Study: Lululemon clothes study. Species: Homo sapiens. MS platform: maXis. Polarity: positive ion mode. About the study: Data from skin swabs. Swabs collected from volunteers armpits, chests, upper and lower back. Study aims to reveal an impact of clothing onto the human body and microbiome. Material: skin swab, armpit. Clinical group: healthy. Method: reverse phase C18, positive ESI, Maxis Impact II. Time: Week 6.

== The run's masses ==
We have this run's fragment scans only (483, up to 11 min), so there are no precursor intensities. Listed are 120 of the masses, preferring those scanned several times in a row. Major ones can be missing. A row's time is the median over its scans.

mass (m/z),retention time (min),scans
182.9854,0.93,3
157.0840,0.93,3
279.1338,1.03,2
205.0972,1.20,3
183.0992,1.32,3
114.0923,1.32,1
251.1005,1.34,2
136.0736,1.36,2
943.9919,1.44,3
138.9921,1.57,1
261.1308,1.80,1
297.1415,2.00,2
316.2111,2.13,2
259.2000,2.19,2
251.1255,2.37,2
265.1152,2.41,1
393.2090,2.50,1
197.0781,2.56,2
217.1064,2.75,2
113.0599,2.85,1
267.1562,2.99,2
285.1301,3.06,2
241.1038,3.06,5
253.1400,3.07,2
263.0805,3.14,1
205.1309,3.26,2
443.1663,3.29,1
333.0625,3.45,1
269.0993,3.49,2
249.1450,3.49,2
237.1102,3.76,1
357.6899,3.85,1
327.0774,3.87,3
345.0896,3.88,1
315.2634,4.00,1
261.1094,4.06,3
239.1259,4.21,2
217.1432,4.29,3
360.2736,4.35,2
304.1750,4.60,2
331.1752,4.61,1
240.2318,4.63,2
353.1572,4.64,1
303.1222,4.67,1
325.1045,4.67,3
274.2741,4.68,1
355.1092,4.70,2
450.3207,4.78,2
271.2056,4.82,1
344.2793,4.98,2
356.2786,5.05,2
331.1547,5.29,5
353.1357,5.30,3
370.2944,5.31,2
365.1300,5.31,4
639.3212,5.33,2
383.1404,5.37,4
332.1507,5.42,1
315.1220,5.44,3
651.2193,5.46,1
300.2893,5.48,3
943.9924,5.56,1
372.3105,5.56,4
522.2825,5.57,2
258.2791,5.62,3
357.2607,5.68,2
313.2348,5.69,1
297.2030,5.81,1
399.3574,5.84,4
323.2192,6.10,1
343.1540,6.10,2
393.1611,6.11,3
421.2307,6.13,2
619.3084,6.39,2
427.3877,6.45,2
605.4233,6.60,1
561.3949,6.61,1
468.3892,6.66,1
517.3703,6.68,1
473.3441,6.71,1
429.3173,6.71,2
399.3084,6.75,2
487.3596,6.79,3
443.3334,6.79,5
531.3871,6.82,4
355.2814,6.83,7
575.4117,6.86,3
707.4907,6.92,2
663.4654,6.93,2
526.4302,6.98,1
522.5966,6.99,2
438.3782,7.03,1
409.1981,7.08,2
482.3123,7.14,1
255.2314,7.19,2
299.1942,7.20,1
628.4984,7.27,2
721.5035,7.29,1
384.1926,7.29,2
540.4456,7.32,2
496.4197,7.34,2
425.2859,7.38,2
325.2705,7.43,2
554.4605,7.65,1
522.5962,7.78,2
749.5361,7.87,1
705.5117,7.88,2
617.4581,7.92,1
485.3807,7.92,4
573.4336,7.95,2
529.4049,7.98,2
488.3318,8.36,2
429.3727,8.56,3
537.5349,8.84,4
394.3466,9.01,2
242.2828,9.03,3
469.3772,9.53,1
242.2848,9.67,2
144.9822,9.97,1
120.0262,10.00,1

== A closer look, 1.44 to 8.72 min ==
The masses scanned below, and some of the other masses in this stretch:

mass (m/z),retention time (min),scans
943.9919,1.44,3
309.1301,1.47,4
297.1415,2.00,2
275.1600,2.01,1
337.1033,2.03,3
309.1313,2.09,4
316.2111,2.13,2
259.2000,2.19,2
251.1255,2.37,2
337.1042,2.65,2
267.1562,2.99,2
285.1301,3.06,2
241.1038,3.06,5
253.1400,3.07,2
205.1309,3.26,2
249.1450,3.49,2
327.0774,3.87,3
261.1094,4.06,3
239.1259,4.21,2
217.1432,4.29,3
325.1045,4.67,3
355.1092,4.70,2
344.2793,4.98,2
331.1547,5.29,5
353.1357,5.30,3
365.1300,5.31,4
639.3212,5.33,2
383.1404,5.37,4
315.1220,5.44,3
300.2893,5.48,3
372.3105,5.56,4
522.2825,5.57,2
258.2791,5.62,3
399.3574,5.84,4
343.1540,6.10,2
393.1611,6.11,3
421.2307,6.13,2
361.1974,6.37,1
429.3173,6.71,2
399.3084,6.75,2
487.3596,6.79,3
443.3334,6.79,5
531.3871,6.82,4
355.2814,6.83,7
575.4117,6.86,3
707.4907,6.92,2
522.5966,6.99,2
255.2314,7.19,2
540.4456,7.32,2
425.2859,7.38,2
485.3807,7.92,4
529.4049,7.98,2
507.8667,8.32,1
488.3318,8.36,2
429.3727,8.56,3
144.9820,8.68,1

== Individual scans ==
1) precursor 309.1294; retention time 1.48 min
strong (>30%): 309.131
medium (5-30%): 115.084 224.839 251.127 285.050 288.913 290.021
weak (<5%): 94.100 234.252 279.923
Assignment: Tentative composition C14H22NaO6+. Another ion of the same compound would help confirm this.

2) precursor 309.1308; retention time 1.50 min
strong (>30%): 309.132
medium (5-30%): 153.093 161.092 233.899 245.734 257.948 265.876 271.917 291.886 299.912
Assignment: Tentative composition C14H22NaO6+. Another ion of the same compound would help confirm this.

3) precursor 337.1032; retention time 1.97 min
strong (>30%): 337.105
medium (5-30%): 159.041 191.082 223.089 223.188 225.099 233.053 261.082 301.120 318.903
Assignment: The ion is C18H18NaO5+. Another ion of the same compound would help confirm this.

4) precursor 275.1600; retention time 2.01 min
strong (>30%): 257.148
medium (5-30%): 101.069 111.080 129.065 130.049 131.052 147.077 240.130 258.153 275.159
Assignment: [M+H]+ of C12H22N2O5; best candidate, uncertain: N(2)-(3-hydroxy-3-methylhexanoyl)-glutamine, CCCC(C)(O)CC(=O)NC(CCC(N)=O)C(=O)O. Likely class: Carboxylic acids and derivatives.
Peaks:
- 101.069: C4H9N2O+
- 111.080: C7H11O+
- 129.065: C5H9N2O2+
- 130.049: C5H8NO3+
- 147.077: C5H11N2O3+
- 257.148: C12H21N2O4+
- 275.159: precursor
Candidates for C12H22N2O5 [M+H]+, with the chance of each:
- N(2)-(3-hydroxy-3-methylhexanoyl)-glutamine, CCCC(C)(O)CC(=O)NC(CCC(N)=O)C(=O)O: 58%
- something else: 42%

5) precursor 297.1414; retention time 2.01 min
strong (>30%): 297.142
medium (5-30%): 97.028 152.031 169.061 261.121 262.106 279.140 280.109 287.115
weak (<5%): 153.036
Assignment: Appears at about the same time as scan 4, and the two masses fit one molecule, C12H22N2O5, as [M+H]+ there and [M+Na]+ here. The ion is then C12H22N2NaO5+.
Peaks:
- 97.028: C5H5O2+
- 152.031: C5H7NNaO3+
- 297.142: precursor
Candidates for C12H22N2O5 [M+Na]+, with the chance of each:
- NC(=O)CCC(NC(=O)CCCCCCO)C(=O)O (in silico): 9%
- CCC(CO)CCC(=O)NC(CCC(N)=O)C(=O)O (in silico): 4%
- CCCC(CO)CC(=O)NC(CCC(N)=O)C(=O)O (in silico): 3%
- something else: 84%

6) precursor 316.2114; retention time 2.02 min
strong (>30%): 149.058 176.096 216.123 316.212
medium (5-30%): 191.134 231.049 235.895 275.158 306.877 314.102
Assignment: Tentative composition C16H30NO5+. A better scan would help confirm this. Much of the strong signal is not assigned to this ion.

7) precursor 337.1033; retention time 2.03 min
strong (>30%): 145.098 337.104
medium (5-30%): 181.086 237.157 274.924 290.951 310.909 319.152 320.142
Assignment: The ion is C18H18NaO5+. Another ion of the same compound would help confirm this.

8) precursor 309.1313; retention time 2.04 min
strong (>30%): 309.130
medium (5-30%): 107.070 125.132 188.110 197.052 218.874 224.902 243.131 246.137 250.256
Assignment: Low-mass fragments fit 125.132 C9H17+, 107.070 C4H11O3+. No confident formula. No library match.

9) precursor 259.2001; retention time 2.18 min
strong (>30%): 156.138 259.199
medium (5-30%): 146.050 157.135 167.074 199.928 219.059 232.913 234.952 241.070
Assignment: Tentative composition C13H27N2O3+. A better scan would help confirm this.

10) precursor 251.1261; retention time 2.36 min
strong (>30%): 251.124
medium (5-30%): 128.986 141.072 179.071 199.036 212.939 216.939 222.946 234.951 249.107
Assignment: Tentative composition C12H20NaO4+. A better scan would help confirm this.

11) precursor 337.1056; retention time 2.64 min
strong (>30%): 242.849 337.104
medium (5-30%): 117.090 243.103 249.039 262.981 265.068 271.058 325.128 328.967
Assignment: Tentative composition C18H18NaO5+. Another ion of the same compound would help confirm this. Much of the strong signal is not assigned to this ion.

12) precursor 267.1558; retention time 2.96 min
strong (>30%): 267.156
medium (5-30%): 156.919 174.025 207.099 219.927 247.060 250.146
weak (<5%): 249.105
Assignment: Tentative composition C15H23O4+. A better scan would help confirm this.

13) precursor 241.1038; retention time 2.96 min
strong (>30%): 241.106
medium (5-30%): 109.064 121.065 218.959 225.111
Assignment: Tentative composition C10H18NaO5+. Another ion of the same compound would help confirm this.
Peaks:
- 109.064: C5H10NaO+
- 121.065: C8H9O+
- 241.106: precursor

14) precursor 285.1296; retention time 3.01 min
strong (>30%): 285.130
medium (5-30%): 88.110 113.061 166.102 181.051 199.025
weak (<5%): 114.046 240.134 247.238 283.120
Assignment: The ion is C12H22NaO6+. Another ion of the same compound would help confirm this.

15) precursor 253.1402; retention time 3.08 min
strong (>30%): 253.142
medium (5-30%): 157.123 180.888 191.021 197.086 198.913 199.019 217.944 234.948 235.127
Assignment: Tentative composition C12H22NaO4+. A better scan would help confirm this. Much of the strong signal is not assigned to this ion.

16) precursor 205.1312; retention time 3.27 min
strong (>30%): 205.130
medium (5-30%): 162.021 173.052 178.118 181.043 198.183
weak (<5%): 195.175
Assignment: Tentative composition C10H18N2NaO+. A better scan would help confirm this.

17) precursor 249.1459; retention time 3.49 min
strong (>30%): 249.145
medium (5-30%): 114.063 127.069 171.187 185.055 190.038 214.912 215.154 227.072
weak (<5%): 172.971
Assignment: Tentative composition C13H22NaO3+. Another ion of the same compound would help confirm this. Much of the strong signal is not assigned to this ion.

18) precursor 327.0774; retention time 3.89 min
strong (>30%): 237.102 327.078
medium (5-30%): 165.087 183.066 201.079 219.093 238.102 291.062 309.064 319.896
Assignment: No confident formula. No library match.

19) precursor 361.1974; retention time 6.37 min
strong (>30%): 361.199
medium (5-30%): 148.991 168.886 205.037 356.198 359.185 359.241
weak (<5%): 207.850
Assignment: Tentative composition C19H30NaO5+. Another ion of the same compound would help confirm this.

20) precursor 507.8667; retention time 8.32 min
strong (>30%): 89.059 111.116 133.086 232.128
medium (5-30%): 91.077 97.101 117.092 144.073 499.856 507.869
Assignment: Low-mass fragments fit 111.116 C8H15+, 97.101 C7H13+, 91.077 C4H11O2+, 89.059 C4H9O2+. Often a marker: 89.059 (polyethylene glycol unit); isomers are possible. No confident formula. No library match.

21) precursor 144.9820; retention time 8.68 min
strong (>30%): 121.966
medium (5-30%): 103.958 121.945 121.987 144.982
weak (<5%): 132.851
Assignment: Tentative composition C5H2N2NaS+. A better scan would help confirm this. Much of the strong signal is not assigned to this ion.

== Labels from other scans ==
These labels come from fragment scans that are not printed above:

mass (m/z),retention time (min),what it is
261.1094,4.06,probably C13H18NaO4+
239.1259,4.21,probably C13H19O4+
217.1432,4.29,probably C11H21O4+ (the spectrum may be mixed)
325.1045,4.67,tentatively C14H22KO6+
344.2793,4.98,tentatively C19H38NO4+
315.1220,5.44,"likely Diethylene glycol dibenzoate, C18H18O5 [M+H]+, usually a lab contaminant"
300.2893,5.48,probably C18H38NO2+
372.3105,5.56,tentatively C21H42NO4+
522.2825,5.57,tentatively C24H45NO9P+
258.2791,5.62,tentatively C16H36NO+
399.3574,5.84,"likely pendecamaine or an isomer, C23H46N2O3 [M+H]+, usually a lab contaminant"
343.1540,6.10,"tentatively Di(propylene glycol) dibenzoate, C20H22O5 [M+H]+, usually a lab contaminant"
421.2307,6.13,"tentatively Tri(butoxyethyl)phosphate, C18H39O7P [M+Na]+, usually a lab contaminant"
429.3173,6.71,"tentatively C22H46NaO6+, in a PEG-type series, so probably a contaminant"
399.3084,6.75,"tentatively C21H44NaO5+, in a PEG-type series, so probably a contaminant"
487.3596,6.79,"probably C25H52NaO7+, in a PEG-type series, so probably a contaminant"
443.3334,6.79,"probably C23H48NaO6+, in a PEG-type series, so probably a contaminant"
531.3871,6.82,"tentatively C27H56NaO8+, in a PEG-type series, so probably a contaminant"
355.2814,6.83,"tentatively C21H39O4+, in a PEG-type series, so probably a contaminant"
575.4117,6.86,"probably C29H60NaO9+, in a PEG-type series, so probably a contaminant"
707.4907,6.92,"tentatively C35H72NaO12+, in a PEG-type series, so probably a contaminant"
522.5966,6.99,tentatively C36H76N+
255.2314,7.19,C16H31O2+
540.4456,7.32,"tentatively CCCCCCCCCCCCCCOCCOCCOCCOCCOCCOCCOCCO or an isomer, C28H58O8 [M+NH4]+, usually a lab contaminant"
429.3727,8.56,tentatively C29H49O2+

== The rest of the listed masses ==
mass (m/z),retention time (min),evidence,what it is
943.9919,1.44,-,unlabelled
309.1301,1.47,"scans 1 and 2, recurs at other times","tentatively C14H22NaO6+ (perhaps background, or a peak's tail)"
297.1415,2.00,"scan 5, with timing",probably [M+Na]+ of the molecule that gives 275.1600 (tentatively N(2)-(3-hydroxy-3-methylhexanoyl)-glutamine)
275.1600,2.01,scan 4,"tentatively N(2)-(3-hydroxy-3-methylhexanoyl)-glutamine, C12H22N2O5 [M+H]+"
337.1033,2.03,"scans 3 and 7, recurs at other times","probably C18H18NaO5+ (perhaps background, or a peak's tail)"
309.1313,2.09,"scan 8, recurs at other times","unlabelled (perhaps background, or a peak's tail)"
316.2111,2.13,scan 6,tentatively C16H30NO5+ (the spectrum may be mixed)
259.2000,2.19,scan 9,tentatively C13H27N2O3+
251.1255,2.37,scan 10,tentatively C12H20NaO4+
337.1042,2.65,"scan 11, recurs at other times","tentatively C18H18NaO5+ (the spectrum may be mixed) (perhaps background, or a peak's tail)"
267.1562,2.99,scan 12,tentatively C15H23O4+
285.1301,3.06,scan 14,probably C12H22NaO6+
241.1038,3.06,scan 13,tentatively C10H18NaO5+
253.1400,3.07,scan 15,tentatively C12H22NaO4+ (the spectrum may be mixed)
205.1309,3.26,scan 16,tentatively C10H18N2NaO+
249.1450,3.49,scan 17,tentatively C13H22NaO3+ (the spectrum may be mixed)
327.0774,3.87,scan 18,unlabelled
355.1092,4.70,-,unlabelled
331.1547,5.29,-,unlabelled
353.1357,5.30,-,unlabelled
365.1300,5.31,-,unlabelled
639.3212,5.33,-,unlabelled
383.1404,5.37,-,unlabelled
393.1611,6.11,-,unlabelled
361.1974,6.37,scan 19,tentatively C19H30NaO5+
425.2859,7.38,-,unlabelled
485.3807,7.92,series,"likely an ethoxylated polymer, one of a series 44.026 Da apart in neutral mass"
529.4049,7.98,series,"likely an ethoxylated polymer, one of a series 44.026 Da apart in neutral mass"
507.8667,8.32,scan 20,unlabelled
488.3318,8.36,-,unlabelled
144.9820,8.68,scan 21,tentatively C5H2N2NaS+ (the spectrum may be mixed)

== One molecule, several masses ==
- At 2.01 min, 2 masses probably come from one molecule, tentatively N(2)-(3-hydroxy-3-methylhexanoyl)-glutamine (C12H22N2O5): 275.1600 [M+H]+ and 297.1415 [M+Na]+.